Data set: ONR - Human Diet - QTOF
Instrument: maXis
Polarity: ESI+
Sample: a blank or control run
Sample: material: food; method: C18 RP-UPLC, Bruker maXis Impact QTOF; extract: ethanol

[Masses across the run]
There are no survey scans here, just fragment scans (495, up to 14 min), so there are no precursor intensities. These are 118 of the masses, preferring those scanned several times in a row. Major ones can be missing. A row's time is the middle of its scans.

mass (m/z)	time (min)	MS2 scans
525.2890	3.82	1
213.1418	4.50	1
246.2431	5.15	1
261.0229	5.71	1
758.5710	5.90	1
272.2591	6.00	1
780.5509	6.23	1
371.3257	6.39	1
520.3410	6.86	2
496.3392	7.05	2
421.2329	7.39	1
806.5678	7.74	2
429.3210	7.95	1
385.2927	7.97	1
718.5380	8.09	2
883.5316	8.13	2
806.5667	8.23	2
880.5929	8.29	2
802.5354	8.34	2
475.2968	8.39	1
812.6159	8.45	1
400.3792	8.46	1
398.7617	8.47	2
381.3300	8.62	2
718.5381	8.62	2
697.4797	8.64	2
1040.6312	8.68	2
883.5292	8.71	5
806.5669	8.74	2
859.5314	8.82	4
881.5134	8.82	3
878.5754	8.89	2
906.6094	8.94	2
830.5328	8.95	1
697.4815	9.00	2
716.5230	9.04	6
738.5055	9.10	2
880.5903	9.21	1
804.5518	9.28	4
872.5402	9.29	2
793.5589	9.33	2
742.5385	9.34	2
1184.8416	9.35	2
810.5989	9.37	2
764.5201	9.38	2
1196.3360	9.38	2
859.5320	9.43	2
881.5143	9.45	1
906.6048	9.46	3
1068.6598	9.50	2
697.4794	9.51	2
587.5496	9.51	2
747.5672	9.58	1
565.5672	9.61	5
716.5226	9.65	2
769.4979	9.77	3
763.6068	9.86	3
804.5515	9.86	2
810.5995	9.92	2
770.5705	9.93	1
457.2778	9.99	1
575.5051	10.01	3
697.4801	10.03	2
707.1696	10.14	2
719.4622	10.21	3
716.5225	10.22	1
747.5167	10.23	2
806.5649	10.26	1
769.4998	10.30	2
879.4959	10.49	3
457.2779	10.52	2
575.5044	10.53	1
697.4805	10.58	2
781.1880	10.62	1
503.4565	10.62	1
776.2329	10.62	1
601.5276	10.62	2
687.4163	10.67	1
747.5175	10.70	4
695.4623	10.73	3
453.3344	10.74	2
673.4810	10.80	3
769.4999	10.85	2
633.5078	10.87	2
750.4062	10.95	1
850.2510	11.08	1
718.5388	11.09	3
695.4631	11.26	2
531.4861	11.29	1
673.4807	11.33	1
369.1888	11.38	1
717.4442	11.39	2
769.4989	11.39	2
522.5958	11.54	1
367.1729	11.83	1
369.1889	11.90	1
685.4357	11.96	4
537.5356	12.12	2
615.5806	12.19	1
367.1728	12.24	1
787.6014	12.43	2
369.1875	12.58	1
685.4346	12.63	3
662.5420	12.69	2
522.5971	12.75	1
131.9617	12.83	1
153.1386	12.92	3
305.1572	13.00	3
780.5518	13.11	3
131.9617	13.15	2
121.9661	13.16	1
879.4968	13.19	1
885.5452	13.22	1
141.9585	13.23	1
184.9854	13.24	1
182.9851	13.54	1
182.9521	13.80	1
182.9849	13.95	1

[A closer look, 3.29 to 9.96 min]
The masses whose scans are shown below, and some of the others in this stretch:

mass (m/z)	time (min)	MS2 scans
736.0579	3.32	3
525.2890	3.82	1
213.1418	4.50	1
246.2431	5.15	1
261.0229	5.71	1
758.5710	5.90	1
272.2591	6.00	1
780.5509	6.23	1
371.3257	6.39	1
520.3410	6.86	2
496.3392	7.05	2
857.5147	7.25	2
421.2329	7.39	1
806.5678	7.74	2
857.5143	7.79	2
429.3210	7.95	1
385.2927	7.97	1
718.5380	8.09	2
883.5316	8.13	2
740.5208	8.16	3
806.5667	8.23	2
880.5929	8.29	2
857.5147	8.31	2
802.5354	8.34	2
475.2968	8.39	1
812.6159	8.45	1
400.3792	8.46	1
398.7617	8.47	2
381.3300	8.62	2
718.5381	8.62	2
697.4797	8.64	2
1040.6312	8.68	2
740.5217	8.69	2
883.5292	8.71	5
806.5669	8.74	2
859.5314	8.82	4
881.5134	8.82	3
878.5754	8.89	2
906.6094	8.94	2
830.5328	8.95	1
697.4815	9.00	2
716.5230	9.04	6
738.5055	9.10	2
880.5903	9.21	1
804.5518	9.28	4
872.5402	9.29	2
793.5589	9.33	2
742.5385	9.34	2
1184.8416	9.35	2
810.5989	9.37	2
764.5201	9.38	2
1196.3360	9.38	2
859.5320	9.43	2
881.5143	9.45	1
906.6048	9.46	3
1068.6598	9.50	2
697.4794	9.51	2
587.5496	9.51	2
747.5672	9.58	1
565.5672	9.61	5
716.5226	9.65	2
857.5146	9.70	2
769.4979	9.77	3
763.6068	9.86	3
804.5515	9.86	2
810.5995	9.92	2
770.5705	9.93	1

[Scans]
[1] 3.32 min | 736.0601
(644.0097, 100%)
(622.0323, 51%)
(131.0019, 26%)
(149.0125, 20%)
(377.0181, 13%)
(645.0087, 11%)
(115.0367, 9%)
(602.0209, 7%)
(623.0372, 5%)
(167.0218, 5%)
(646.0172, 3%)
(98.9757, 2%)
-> Ion C22H19FN7O21+; neutral C22H18FN7O21, RDBE 17; structure open.
Peaks: 131.0019 = C4H2FNO3+•; 645.0087 = C20H13N4O21+

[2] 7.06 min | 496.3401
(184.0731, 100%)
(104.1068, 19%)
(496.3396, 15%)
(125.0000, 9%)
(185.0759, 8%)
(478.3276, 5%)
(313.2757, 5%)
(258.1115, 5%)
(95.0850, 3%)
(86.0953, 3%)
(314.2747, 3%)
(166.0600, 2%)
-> Fragments are those of a lysophosphatidylcholine. Mass fits LPC 16:0, C24H50NO7P, as [M+H]+.
Peaks: 104.1068 = C5H14NO+; 125.0000 = C2H6O4P+; 184.0731 = C5H15NO4P+; 478.3276 = C24H49NO6P+; 496.3396 = precursor

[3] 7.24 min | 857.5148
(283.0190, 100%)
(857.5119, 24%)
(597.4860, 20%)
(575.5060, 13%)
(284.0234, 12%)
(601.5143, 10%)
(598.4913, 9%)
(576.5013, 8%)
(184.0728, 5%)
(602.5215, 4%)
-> Ion C43H79NaO13P+, likely [M+Na]+ of C43H79O13P; structure open. Estimated probability 0.99. Likely class: Glycerophospholipids.
Peaks: 283.0190 = C6H13NaO9P+; 575.5060 = C37H67O4+; 857.5119 = precursor

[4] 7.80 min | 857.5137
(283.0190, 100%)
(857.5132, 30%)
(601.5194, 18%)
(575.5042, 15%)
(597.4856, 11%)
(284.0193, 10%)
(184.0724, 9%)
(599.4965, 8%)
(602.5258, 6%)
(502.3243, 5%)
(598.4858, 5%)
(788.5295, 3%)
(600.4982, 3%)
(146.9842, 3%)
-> Ion C43H79NaO13P+, likely [M+Na]+ of C43H79O13P; structure open. Estimated probability 0.97. Likely class: Glycerophospholipids.
Peaks: 283.0190 = C6H13NaO9P+; 575.5042 = C37H67O4+; 857.5132 = precursor

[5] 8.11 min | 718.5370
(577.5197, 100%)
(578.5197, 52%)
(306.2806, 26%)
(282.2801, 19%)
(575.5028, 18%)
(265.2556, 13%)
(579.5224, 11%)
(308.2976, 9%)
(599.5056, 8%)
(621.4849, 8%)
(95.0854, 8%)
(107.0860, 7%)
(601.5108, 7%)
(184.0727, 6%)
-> Composition C39H77NO8P+; not identified further. Estimated probability 0.98. Likely class: Glycerophospholipids.
Peaks: 95.0854 = C7H11+; 107.0860 = C8H11+; 184.0727 = C5H15NO4P+; 282.2801 = C18H36NO+; 306.2806 = C20H36NO+; 575.5028 = C37H67O4+; 577.5197 = C37H69O4+; 621.4849 = C34H70O7P+

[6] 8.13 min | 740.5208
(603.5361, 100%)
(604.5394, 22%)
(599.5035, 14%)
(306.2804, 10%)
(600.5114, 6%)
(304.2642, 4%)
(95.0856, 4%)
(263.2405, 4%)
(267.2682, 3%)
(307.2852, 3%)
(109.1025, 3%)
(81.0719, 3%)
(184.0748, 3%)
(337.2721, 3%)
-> Lipid PE 34:1 (C39H76NO8P, [M+Na]+); chains and positions are not fixed. This ion alone may not settle the call. Estimated probability 0.90.
Peaks: 306.2804 = C20H36NO+

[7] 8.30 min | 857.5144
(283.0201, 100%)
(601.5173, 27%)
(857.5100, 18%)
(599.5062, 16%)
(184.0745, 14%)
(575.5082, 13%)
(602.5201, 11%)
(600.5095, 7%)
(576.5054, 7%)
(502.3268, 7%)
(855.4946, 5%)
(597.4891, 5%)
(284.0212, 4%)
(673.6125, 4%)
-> Ion C43H79NaO13P+, likely [M+Na]+ of C43H79O13P; structure open. Estimated probability 0.95. Likely class: Glycerophospholipids.
Peaks: 283.0201 = C6H13NaO9P+; 597.4891 = C39H65O4+; 599.5062 = C39H67O4+; 857.5100 = precursor

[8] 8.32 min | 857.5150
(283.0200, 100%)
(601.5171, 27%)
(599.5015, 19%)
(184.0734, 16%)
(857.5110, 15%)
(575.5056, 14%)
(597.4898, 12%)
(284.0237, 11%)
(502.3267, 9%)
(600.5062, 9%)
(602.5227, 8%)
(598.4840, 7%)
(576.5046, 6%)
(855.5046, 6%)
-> Ion C43H79NaO13P+, likely [M+Na]+ of C43H79O13P; structure open. Estimated probability 0.95. Likely class: Glycerophospholipids.
Peaks: 283.0200 = C6H13NaO9P+; 575.5056 = C37H67O4+; 597.4898 = C39H65O4+; 857.5110 = precursor

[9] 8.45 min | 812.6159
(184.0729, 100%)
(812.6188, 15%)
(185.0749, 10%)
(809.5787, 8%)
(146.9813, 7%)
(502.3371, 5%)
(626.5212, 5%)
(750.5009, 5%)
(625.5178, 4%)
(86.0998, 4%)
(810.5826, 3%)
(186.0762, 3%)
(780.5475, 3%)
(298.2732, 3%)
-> Ion C46H87NO8P+, likely [M+H]+ of C46H86NO8P; structure open. Estimated probability 0.94. Likely class: Glycerophospholipids.
Peaks: 184.0729 = C5H15NO4P+; 625.5178 = C34H74O7P+; 812.6188 = precursor

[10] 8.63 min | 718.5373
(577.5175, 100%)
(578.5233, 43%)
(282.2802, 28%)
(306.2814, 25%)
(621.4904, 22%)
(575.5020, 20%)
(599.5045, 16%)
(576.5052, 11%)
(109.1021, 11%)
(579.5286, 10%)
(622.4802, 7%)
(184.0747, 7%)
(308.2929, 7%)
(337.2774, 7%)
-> Composition C39H77NO8P+; not identified further. Estimated probability 0.98. Likely class: Glycerophospholipids.
Peaks: 109.1021 = C8H13+; 282.2802 = C18H36NO+; 575.5020 = C37H67O4+; 577.5175 = C37H69O4+; 621.4904 = C37H68NO4P+•; 622.4802 = C33H69NO7P+

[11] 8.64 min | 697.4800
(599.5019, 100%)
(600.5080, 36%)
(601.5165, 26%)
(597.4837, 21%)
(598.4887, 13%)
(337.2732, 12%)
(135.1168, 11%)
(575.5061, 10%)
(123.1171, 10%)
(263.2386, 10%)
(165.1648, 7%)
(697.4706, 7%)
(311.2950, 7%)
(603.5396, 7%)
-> Ion C39H70O8P+, likely [M+H]+ of C39H69O8P; structure open. Estimated probability 0.93. Likely class: Glycerophospholipids.
Peaks: 123.1171 = C9H15+; 135.1168 = C10H15+; 165.1648 = C12H21+; 311.2950 = C20H39O2+; 337.2732 = C21H37O3+; 575.5061 = C37H67O4+; 599.5019 = C39H67O4+

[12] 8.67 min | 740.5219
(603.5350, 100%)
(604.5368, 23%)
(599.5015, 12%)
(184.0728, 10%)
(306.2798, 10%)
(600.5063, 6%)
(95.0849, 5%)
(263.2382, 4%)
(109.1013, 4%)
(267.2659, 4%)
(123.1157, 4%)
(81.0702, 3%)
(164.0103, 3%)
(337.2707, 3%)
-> Composition C39H76NNaO8P+; not identified further. Estimated probability 0.91. Likely class: Glycerophospholipids. This ion alone may not settle the call.
Peaks: 95.0849 = C7H11+; 109.1013 = C8H13+; 306.2798 = C20H36NO+; 599.5015 = C37H68NaO4+

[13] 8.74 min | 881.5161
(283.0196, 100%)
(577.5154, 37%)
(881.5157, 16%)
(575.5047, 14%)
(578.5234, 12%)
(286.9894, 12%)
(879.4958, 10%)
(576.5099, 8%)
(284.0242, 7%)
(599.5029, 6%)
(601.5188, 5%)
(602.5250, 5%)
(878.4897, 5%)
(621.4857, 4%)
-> Lipid PI 36:4 (C45H79O13P, [M+Na]+); chains and positions are not fixed. Estimated probability 0.94.
Peaks: 283.0196 = C6H13NaO9P+; 575.5047 = C37H67O4+; 577.5154 = C35H70NaO4+; 881.5157 = precursor

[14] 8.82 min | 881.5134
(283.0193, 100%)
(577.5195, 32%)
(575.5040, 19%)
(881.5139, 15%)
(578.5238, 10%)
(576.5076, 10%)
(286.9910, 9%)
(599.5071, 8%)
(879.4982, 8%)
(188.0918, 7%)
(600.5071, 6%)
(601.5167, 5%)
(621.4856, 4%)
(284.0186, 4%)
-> Lipid PI 36:4 (C45H79O13P, [M+Na]+); chains and positions are not fixed. Estimated probability 0.94.
Peaks: 283.0193 = C6H13NaO9P+; 575.5040 = C37H67O4+; 577.5195 = C37H69O4+; 601.5167 = C37H70NaO4+; 881.5139 = precursor

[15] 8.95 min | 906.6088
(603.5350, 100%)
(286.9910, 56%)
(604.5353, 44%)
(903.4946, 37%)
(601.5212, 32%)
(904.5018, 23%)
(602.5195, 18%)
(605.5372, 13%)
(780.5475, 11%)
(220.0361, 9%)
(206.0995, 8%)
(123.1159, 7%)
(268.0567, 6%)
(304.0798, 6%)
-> Ion C47H89NO13P+, likely [M+H]+ of C47H88NO13P; structure open. Estimated probability 0.97. Likely class: Glycerophospholipids.
Peaks: 123.1159 = C9H15+; 220.0361 = C7H11NO5P+; 286.9910 = C9H5NO10+•; 304.0798 = C8H19NO9P+; 601.5212 = C39H69O4+; 603.5350 = C39H71O4+

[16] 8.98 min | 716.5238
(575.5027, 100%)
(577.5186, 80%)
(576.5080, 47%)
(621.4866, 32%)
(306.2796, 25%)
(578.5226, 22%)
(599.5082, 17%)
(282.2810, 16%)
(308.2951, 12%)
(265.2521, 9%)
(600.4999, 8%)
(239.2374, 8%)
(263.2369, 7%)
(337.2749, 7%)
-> Lipid: PE 34:2 (C39H74NO8P, [M+H]+). Sum composition; the individual chains are not resolved.
Peaks: 239.2374 = C16H31O+; 263.2369 = C18H31O+; 265.2521 = C18H33O+; 306.2796 = C20H36NO+; 308.2951 = C20H38NO+; 337.2749 = C21H37O3+; 575.5027 = C37H67O4+; 577.5186 = C37H69O4+; 600.4999 = C38H66NO4+; 621.4866 = C34H70O7P+

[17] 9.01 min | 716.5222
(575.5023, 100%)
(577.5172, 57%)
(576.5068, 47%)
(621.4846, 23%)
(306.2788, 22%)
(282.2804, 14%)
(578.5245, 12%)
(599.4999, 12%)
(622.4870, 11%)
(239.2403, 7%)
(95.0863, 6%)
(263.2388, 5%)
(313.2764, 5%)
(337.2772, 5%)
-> phosphatidylethanolamine; PE 34:2; C39H74NO8P; [M+H]+. Only the total of carbons and double bonds is known.
Peaks: 95.0863 = C7H11+; 282.2804 = C18H36NO+; 306.2788 = C20H36NO+; 575.5023 = C37H67O4+; 577.5172 = C37H69O4+; 621.4846 = C34H70O7P+

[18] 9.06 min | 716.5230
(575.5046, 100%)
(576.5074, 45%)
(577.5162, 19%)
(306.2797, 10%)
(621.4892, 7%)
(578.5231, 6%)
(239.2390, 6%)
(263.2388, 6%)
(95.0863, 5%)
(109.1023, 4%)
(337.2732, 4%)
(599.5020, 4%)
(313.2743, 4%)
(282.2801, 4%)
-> Lipid: PE 34:2 (C39H74NO8P, [M+H]+). Sum composition; the individual chains are not resolved.
Peaks: 95.0863 = C7H11+; 282.2801 = C18H36NO+; 306.2797 = C20H36NO+; 313.2743 = C19H37O3+; 337.2732 = C21H37O3+; 575.5046 = C37H67O4+

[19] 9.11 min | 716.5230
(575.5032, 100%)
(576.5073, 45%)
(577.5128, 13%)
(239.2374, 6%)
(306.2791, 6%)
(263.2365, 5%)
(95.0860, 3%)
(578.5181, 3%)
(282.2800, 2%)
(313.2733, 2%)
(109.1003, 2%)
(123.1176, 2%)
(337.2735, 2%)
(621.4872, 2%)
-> Lipid: PE 34:2 (C39H74NO8P, [M+H]+). Only the total of carbons and double bonds is known.
Peaks: 239.2374 = C16H31O+; 263.2365 = C18H31O+; 306.2791 = C20H36NO+; 575.5032 = C37H67O4+

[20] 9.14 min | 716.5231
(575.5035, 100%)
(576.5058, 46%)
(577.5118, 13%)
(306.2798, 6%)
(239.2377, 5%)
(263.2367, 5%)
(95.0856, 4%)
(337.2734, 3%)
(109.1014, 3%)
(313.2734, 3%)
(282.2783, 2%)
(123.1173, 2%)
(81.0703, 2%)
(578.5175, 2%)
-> phosphatidylethanolamine; PE 34:2; C39H74NO8P; [M+H]+. Only the total of carbons and double bonds is known.
Peaks: 95.0856 = C7H11+; 239.2377 = C16H31O+; 263.2367 = C18H31O+; 306.2798 = C20H36NO+; 575.5035 = C37H67O4+

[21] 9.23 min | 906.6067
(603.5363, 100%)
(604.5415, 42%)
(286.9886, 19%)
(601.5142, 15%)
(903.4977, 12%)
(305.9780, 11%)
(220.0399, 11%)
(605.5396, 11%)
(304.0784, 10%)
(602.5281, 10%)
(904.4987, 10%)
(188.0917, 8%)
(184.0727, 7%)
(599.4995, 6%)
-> Ion C47H89NO13P+, likely [M+H]+ of C47H88NO13P; structure open. Estimated probability 0.97. Likely class: Glycerophospholipids.
Peaks: 184.0727 = C5H15NO4P+; 188.0917 = C8H14NO4+; 304.0784 = C8H19NO9P+; 305.9780 = C9H7O10P+•; 602.5281 = C35H73NO4P+; 603.5363 = C39H71O4+

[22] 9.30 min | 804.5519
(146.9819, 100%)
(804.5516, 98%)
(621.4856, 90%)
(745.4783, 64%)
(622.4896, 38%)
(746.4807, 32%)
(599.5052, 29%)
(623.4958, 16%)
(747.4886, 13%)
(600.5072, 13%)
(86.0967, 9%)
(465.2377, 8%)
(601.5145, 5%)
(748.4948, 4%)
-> Composition C44H80NNaO8P+; not identified further. Estimated probability 0.98. Likely class: Glycerophospholipids.
Peaks: 86.0967 = C5H12N+; 146.9819 = C2H5NaO4P+; 465.2377 = C23H39NaO6P+; 599.5052 = C39H67O4+; 601.5145 = C37H70NaO4+; 745.4783 = C41H71NaO8P+; 804.5516 = precursor

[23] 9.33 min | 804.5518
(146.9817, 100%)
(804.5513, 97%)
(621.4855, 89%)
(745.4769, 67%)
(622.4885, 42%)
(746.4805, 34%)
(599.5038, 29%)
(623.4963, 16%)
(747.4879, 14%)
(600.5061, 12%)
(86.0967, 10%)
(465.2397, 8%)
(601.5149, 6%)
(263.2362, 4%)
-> Composition C44H80NNaO8P+; not identified further. Estimated probability 0.98. Likely class: Glycerophospholipids.
Peaks: 86.0967 = C5H12N+; 146.9817 = C2H5NaO4P+; 263.2362 = C18H31O+; 601.5149 = C37H70NaO4+; 745.4769 = C41H71NaO8P+; 804.5513 = precursor

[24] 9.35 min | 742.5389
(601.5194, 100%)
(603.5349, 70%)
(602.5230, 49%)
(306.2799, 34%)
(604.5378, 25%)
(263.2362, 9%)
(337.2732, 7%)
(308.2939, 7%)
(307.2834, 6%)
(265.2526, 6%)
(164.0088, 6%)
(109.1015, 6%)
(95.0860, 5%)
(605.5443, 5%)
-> PE 36:3, C41H76NO8P, [M+H]+; phosphatidylethanolamine by its class-specific fragments.
Peaks: 95.0860 = C7H11+; 109.1015 = C8H13+; 263.2362 = C18H31O+; 265.2526 = C18H33O+; 306.2799 = C20H36NO+; 308.2939 = C20H38NO+; 337.2732 = C21H37O3+; 601.5194 = C39H69O4+; 603.5349 = C39H71O4+

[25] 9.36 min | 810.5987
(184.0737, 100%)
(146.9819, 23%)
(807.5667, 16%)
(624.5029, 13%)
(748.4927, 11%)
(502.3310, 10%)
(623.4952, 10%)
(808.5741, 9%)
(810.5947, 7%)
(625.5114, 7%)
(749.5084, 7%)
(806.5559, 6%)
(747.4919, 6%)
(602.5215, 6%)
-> Lipid PC 38:4 (C46H84NO8P, [M+H]+); chains and positions are not fixed. Estimated probability 0.97.
Peaks: 184.0737 = C5H15NO4P+; 502.3310 = C26H49NO6P+; 810.5947 = precursor

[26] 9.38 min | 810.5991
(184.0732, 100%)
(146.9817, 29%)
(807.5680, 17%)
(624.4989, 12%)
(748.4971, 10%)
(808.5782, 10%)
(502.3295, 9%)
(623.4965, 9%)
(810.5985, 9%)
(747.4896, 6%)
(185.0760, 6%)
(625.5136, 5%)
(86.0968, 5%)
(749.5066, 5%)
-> Lipid PC 38:4 (C46H84NO8P, [M+H]+); chains and positions are not fixed. Estimated probability 0.97.
Peaks: 86.0968 = C5H12N+; 184.0732 = C5H15NO4P+; 502.3295 = C26H49NO6P+; 624.4989 = C33H71NO7P+; 810.5985 = precursor

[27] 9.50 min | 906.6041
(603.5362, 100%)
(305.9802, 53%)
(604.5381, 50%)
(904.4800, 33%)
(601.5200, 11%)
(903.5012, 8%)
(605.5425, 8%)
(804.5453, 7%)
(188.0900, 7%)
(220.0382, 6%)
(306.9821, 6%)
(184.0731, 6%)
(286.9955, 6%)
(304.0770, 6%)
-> Ion C47H89NO13P+, likely [M+H]+ of C47H88NO13P; structure open. Estimated probability 0.98. Likely class: Glycerophospholipids.
Chance of each structure for C47H88NO13P [M+H]+: CCCCCC=CCC=CCCCCCCCC(=O)OC(COC(=O)CCCCCCCCCCCCCCCCC)COP(=O)(O)OCCNCC1(O)OCC(O)C(O)C1O, p=0.46; none of these, p=0.54
Peaks: 184.0731 = C5H15NO4P+; 286.9955 = C10H8O8P+; 601.5200 = C39H69O4+; 603.5362 = C39H71O4+

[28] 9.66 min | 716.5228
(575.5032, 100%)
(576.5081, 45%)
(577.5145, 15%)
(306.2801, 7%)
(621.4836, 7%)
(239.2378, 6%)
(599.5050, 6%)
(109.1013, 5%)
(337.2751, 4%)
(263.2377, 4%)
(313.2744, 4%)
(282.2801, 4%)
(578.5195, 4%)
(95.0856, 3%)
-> phosphatidylethanolamine; PE 34:2; C39H74NO8P; [M+H]+.
Peaks: 109.1013 = C8H13+; 239.2378 = C16H31O+; 263.2377 = C18H31O+; 306.2801 = C20H36NO+; 337.2751 = C21H37O3+; 575.5032 = C37H67O4+; 621.4836 = C34H70O7P+

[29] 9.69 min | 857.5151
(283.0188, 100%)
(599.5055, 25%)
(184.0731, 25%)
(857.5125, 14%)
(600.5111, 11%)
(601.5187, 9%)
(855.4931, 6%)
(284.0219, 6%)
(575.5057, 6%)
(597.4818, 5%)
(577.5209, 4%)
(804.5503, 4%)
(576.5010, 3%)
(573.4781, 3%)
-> Lipid PI 34:2 (C43H79O13P, [M+Na]+); chains and positions are not fixed. Estimated probability 0.95.
Peaks: 283.0188 = C6H13NaO9P+; 575.5057 = C37H67O4+; 599.5055 = C39H67O4+; 857.5125 = precursor

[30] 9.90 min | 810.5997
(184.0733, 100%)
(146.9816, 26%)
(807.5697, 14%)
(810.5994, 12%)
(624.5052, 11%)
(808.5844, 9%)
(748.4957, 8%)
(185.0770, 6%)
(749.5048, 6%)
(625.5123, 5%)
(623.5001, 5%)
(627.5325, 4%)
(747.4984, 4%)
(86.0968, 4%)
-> Lipid PC 38:4 (C46H84NO8P, [M+H]+); chains and positions are not fixed. Estimated probability 0.97.
Peaks: 184.0733 = C5H15NO4P+; 623.5001 = C34H72O7P+; 627.5325 = C41H71O4+; 810.5994 = precursor

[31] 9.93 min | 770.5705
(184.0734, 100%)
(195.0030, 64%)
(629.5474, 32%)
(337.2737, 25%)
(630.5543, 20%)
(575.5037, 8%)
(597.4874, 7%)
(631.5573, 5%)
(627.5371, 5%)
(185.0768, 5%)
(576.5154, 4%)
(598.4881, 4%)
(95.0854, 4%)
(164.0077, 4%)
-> Composition C43H81NO8P+; not identified further. Estimated probability 0.98. Likely class: Glycerophospholipids.
Peaks: 184.0734 = C5H15NO4P+; 337.2737 = C21H37O3+; 575.5037 = C37H67O4+; 576.5154 = C40H66NO+; 597.4874 = C32H70O7P+; 627.5371 = C41H71O4+

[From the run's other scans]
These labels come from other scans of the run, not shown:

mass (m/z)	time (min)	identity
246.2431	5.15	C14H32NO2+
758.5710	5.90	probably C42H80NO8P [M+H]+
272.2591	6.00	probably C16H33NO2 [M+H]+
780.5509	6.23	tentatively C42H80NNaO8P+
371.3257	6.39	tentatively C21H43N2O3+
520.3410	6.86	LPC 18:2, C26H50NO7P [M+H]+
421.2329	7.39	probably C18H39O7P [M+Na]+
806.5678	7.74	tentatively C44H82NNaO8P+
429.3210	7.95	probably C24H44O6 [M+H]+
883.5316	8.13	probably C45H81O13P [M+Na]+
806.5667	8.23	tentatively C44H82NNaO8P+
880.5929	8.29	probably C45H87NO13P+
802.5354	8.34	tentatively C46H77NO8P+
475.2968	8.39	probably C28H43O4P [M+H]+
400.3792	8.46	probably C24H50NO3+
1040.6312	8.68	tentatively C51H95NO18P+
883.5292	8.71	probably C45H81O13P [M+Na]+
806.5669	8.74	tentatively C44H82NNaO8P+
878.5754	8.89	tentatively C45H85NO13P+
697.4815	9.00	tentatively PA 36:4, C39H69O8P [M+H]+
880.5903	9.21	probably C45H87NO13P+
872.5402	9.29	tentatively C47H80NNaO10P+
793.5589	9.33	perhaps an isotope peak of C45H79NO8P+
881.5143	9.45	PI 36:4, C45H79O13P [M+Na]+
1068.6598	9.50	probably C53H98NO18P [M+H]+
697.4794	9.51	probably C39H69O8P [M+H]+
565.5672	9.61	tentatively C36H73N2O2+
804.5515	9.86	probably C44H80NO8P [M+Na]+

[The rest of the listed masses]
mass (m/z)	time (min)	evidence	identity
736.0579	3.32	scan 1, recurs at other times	C22H19FN7O21+ (perhaps background, or a peak's tail)
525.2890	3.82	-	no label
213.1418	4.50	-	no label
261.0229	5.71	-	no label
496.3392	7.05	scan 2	LPC 16:0, C24H50NO7P [M+H]+
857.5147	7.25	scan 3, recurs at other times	probably C43H79O13P [M+Na]+ (perhaps background, or a peak's tail)
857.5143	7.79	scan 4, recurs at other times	probably C43H79O13P [M+Na]+ (perhaps background, or a peak's tail)
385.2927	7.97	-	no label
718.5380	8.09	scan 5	C39H77NO8P+
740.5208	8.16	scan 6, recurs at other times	likely PE 34:1, C39H76NO8P [M+Na]+ (perhaps background, or a peak's tail)
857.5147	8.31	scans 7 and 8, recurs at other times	probably C43H79O13P [M+Na]+ (perhaps background, or a peak's tail)
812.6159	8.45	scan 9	probably C46H86NO8P [M+H]+
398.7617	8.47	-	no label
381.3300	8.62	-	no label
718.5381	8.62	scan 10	C39H77NO8P+
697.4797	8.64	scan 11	probably C39H69O8P [M+H]+
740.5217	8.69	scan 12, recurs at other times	probably C39H76NNaO8P+ (perhaps background, or a peak's tail)
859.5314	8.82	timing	probably [M+H]+ of the molecule that gives 881.5134 (PI 36:4)
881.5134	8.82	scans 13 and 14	PI 36:4, C45H79O13P [M+Na]+
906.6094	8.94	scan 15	probably C47H88NO13P [M+H]+
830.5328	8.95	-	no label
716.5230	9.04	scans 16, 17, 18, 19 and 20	PE 34:2, C39H74NO8P [M+H]+
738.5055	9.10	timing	probably [M+Na]+ of the molecule that gives 716.5230 (PE 34:2)
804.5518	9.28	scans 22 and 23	C44H80NNaO8P+
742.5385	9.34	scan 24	PE 36:3, C41H76NO8P [M+H]+
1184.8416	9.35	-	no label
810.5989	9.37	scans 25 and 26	PC 38:4, C46H84NO8P [M+H]+
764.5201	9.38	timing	probably [M+Na]+ of the molecule that gives 742.5385 (PE 36:3)
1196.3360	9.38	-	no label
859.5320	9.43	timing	probably [M+H]+ of the molecule that gives 881.5143 (PI 36:4)
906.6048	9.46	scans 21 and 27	probably C47H88NO13P [M+H]+
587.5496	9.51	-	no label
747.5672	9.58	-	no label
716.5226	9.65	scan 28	PE 34:2, C39H74NO8P [M+H]+
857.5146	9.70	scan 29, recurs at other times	PI 34:2, C43H79O13P [M+Na]+ (perhaps background, or a peak's tail)
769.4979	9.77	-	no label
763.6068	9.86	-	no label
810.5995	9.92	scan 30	PC 38:4, C46H84NO8P [M+H]+
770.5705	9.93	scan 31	C43H81NO8P+

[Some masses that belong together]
- At 8.82 min, 2 masses probably come from one molecule, PI 36:4 (C45H79O13P): 881.5134 [M+Na]+ and 859.5314 [M+H]+.
- At 9.04 min, 2 masses probably come from one molecule, PE 34:2 (C39H74NO8P): 716.5230 [M+H]+ and 738.5055 [M+Na]+.
- At 9.34 min, 2 masses probably come from one molecule, PE 36:3 (C41H76NO8P): 742.5385 [M+H]+ and 764.5201 [M+Na]+.
- At 9.45 min, 2 masses probably come from one molecule, PI 36:4 (C45H79O13P): 881.5143 [M+Na]+ and 859.5320 [M+H]+.